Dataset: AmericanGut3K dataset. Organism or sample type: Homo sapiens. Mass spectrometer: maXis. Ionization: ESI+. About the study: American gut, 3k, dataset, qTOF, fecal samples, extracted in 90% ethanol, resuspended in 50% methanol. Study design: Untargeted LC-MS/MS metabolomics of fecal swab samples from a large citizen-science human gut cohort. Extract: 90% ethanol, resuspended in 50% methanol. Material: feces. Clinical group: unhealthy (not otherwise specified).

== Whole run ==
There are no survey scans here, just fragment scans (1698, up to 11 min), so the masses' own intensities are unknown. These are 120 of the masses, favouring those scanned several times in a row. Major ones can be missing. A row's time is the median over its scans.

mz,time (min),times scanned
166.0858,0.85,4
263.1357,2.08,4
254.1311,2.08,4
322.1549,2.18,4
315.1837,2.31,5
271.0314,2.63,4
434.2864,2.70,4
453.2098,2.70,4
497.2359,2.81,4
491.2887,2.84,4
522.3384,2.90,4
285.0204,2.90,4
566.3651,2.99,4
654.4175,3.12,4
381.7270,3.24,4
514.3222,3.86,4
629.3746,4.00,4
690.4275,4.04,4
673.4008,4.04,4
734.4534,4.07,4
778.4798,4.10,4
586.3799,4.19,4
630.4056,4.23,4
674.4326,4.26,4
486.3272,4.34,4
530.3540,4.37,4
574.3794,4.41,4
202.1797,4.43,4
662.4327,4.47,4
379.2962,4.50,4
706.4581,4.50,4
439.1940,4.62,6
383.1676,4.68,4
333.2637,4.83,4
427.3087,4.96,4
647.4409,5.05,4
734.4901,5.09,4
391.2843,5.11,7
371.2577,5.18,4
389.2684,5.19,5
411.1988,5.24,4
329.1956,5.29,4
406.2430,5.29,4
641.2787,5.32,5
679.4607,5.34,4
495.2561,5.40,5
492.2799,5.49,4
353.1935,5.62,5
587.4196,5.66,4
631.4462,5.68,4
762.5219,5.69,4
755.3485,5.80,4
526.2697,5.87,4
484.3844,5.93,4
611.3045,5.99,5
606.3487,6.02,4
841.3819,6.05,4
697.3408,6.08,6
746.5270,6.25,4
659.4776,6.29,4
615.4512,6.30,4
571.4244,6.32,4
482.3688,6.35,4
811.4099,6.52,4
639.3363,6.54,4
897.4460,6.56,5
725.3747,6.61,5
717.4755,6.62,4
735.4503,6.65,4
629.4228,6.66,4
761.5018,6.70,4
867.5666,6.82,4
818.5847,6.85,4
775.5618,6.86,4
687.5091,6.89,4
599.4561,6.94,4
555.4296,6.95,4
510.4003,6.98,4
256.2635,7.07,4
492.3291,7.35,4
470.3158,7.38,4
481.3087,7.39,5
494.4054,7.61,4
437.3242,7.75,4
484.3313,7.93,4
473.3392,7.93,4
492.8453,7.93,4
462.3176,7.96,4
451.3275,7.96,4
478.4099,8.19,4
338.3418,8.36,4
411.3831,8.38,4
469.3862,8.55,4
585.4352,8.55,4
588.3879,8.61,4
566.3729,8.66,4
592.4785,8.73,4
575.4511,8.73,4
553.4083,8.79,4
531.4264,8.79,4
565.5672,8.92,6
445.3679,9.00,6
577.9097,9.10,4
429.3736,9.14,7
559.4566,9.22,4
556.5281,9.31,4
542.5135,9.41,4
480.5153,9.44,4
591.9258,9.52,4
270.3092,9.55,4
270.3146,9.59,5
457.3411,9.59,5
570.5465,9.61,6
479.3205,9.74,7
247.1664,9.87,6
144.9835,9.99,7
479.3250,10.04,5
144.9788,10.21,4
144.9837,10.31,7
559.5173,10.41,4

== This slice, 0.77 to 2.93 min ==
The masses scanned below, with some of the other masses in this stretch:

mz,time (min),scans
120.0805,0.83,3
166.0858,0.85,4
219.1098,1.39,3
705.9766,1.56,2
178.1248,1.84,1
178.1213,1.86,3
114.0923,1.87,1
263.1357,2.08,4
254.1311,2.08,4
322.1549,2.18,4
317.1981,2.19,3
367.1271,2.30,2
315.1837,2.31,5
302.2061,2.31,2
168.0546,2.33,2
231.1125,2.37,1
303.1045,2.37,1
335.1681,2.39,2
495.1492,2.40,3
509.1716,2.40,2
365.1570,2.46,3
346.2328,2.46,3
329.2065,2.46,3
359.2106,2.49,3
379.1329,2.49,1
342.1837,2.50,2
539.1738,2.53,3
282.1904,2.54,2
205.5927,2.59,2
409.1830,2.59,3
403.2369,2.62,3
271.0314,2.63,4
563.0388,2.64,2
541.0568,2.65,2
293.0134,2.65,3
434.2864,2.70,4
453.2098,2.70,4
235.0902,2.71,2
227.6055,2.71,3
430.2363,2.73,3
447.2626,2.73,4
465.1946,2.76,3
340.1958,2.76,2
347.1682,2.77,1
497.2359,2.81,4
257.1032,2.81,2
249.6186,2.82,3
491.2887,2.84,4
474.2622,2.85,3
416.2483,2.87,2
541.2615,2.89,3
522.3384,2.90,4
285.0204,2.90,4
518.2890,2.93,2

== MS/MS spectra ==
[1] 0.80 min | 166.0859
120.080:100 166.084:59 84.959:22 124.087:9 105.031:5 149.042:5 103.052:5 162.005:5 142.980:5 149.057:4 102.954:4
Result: C9H12NO2+; most likely C9H11NO2 as [M+H]+. No structure assigned. This scan alone may not settle the call.
Candidates for C9H11NO2 [M+H]+, with the chance of each:
  Phenylalanine, NC(Cc1ccccc1)C(=O)O: 0.17
  other: 0.83
Fragment ions:
  120.080 C8H10N+
  166.084 C9H12NO2+ precursor

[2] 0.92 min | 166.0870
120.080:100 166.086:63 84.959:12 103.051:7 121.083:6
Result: [M+H]+ of C9H11NO2; best candidate, uncertain: Phenylalanine, NC(Cc1ccccc1)C(=O)O. This scan alone may not settle the call.
Candidates for C9H11NO2 [M+H]+, with the chance of each:
  Phenylalanine, NC(Cc1ccccc1)C(=O)O: 0.60
  other: 0.40
Fragment ions:
  120.080 C8H10N+
  166.086 C9H12NO2+ precursor

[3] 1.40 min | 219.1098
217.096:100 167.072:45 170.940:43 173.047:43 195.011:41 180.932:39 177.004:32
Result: Best ion formula, uncertain: C10H16N2NaO2+. Another ion of the same compound would help confirm this.

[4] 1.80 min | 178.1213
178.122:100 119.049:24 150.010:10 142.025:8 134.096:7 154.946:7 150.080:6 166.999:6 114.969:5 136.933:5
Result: Best ion formula, uncertain: C11H16NO+. This scan alone may not settle the call.

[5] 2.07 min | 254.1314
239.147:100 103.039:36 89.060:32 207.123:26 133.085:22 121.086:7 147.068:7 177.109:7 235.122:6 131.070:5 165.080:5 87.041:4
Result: No annotation.

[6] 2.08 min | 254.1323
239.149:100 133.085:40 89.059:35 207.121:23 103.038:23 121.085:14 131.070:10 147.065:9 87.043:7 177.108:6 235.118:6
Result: Fragments with one fitting formula: 121.085 C5H13O3+, 103.038 C4H7O3+, 89.059 C4H9O2+, 87.043 C4H7O2+. Often a marker: 89.059 (polyethylene glycol unit); isomers are possible.

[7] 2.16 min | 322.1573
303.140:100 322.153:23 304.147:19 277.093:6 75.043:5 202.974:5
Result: Best ion formula, uncertain: C19H20N3O2+. This scan alone may not settle the call.

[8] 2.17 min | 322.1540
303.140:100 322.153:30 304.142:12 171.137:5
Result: Best ion formula, uncertain: C19H20N3O2+. This scan alone may not settle the call.

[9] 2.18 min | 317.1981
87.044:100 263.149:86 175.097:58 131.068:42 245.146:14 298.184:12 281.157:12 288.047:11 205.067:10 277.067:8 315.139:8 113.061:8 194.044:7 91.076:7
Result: Fragments with one fitting formula: 91.076 C4H11O2+, 87.044 C4H7O2+.

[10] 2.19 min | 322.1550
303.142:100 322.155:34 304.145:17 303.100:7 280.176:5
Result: Best ion formula, uncertain: C19H20N3O2+. This scan alone may not settle the call.

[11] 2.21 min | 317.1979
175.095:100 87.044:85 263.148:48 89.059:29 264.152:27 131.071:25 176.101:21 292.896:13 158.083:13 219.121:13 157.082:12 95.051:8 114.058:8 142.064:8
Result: Fragments with one fitting formula: 89.059 C4H9O2+, 87.044 C4H7O2+. Often a marker: 89.059 (polyethylene glycol unit); isomers are possible.

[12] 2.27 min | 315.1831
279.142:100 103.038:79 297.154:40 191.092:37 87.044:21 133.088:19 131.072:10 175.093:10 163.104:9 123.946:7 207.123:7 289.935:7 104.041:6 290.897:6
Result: Fragments with one fitting formula: 103.038 C4H7O3+, 87.044 C4H7O2+.

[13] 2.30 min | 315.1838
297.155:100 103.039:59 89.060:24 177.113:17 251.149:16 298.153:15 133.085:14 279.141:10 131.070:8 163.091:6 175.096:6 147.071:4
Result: Likely magnesium adduct ion: MgC15H31O3S+.

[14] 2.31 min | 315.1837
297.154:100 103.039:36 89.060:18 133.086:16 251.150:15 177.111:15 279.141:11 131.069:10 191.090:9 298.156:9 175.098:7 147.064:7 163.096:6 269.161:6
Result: Likely magnesium adduct ion: MgC15H31O3S+.

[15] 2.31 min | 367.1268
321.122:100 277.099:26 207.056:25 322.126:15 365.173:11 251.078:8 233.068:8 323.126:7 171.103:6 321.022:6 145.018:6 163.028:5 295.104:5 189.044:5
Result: Best ion formula, uncertain: C20H19N2O5+. This scan alone may not settle the call.
Fragment ions:
  321.122 C19H17N2O3+

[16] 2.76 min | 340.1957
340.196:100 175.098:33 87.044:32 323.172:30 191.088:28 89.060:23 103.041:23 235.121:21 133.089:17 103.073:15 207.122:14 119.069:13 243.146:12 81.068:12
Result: Best ion formula, uncertain: C14H30NO8+. This scan alone may not settle the call.

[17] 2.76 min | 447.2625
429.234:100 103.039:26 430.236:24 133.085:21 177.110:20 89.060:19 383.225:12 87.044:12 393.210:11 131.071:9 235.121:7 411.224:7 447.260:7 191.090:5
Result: Fragments with one fitting formula: 131.071 C6H11O3+, 103.039 C4H7O3+, 89.060 C4H9O2+, 87.044 C4H7O2+. Often a marker: 89.060 (polyethylene glycol unit); isomers are possible.

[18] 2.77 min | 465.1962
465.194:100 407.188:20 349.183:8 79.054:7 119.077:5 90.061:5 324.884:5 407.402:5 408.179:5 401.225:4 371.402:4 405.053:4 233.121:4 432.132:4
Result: Fragments with one fitting formula: 79.054 C6H7+.

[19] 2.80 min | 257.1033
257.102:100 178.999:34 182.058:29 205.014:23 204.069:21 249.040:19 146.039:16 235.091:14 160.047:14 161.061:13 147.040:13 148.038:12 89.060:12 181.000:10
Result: Fragments with one fitting formula: 89.060 C4H9O2+. Often a marker: 89.060 (polyethylene glycol unit); isomers are possible.

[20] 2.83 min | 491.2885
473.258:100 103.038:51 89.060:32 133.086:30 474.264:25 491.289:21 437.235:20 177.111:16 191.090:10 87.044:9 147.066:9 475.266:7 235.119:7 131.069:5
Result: Best ion formula, uncertain: C28H44O5P+. The call may need more than this one scan.

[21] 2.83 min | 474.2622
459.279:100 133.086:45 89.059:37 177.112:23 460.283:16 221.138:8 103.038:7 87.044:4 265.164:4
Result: Fragments with one fitting formula: 133.086 C6H13O3+, 103.038 C4H7O3+, 89.059 C4H9O2+. Often a marker: 133.086 (polyethylene glycol unit), 89.059 (polyethylene glycol unit); isomers are possible.

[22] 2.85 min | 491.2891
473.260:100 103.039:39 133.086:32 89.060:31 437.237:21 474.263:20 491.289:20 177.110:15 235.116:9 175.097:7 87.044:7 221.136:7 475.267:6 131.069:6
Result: Best ion formula, uncertain: C28H44O5P+. The call may need more than this one scan.

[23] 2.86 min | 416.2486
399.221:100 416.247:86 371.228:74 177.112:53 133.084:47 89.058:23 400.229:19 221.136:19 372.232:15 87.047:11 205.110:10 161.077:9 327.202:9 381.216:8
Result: Best ion formula, uncertain: C17H38NO10+. Another ion of the same compound would help confirm this.
Fragment ions:
  205.110 C12H15NO2+•
  327.202 C14H31O8+
  371.228 C16H35O9+
  399.221 C17H35O10+
  416.247 C17H38NO10+ precursor

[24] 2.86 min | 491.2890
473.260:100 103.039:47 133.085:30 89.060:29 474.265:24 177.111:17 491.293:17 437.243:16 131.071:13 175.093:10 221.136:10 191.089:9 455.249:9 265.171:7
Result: Best ion formula, uncertain: C28H44O5P+. The call may need more than this one scan.

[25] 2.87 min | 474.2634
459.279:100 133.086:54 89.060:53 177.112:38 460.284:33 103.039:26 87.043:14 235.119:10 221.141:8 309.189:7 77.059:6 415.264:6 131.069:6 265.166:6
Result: Fragments with one fitting formula: 133.086 C6H13O3+, 103.039 C4H7O3+, 89.060 C4H9O2+, 87.043 C4H7O2+, 77.059 C3H9O2+. Often a marker: 133.086 (polyethylene glycol unit), 89.060 (polyethylene glycol unit); isomers are possible.

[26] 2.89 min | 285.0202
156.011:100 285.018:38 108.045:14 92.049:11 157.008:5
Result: Likely Sulfachloropyridazine, Nc1ccc(S(=O)(=O)Nc2ccc(Cl)nn2)cc1 (C10H9ClN4O2S, [M+H]+). Likely class: Benzene and substituted derivatives.
Candidates for C10H9ClN4O2S [M+H]+, with the chance of each:
  Sulfachloropyridazine, Nc1ccc(S(=O)(=O)Nc2ccc(Cl)nn2)cc1: 0.90
  Sulfaclozine, Nc1ccc(S(=O)(=O)Nc2cncc(Cl)n2)cc1: 0.04
  other: 0.06
Fragment ions:
  92.049 C6H6N+ (*c1ccc(N)cc1)
  108.045 C6H6NO+
  156.011 C6H6NO2S+ (*S(=O)(=O)c1ccc(N)cc1)
  285.018 C10H10ClN4O2S+ precursor

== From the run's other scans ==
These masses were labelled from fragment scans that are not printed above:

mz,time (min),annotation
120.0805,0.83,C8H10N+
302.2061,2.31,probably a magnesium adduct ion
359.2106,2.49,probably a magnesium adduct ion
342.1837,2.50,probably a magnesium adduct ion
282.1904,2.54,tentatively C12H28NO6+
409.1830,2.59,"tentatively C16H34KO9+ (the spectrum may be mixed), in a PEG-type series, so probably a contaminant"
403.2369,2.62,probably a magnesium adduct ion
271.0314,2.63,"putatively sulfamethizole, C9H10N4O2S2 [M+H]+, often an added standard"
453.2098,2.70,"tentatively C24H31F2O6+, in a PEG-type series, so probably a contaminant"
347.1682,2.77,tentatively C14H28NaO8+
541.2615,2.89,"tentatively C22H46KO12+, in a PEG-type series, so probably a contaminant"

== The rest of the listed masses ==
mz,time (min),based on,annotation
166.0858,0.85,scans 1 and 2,"tentatively Phenylalanine, C9H11NO2 [M+H]+"
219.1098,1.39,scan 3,tentatively C10H16N2NaO2+
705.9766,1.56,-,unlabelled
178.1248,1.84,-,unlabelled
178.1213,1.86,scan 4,tentatively C11H16NO+
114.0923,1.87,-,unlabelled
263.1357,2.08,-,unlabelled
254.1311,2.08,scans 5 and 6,unlabelled
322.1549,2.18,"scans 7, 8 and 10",tentatively C19H20N3O2+
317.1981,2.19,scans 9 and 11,unlabelled
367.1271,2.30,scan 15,tentatively C20H19N2O5+
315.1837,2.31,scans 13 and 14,probably a magnesium adduct ion
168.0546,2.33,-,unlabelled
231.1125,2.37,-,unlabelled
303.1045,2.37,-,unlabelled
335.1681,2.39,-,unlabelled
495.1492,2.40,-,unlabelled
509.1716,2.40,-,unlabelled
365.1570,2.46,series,"probably a PEG-type polymer or detergent, one of a series with steps of C2H4O"
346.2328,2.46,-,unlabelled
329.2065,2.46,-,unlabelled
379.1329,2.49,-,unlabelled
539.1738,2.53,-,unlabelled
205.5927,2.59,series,"probably a PEG-type polymer or detergent, one of a series with steps of C2H4O"
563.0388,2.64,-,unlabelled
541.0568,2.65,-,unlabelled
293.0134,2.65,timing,"probably [M+Na]+ of the molecule that gives 271.0314 (putatively sulfamethizole), often an added standard"
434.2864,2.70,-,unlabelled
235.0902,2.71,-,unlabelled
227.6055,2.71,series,"probably a PEG-type polymer or detergent, one of a series with steps of C2H4O"
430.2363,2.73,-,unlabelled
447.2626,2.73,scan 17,unlabelled
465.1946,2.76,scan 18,unlabelled
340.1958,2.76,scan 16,tentatively C14H30NO8+
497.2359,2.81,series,"probably a PEG-type polymer or detergent, one of a series with steps of C2H4O"
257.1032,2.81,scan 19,unlabelled
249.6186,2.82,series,"probably a PEG-type polymer or detergent, one of a series with steps of C2H4O"
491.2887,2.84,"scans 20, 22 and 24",tentatively C28H44O5P+
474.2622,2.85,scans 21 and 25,unlabelled
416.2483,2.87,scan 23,tentatively C17H38NO10+
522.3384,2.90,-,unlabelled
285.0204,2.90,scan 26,"likely Sulfachloropyridazine, C10H9ClN4O2S [M+H]+, often an added standard"
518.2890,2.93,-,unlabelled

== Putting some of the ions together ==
- At 2.63 min, 2 masses probably come from one molecule, putatively sulfamethizole (C9H10N4O2S2), often an added standard: 271.0314 [M+H]+ and 293.0134 [M+Na]+.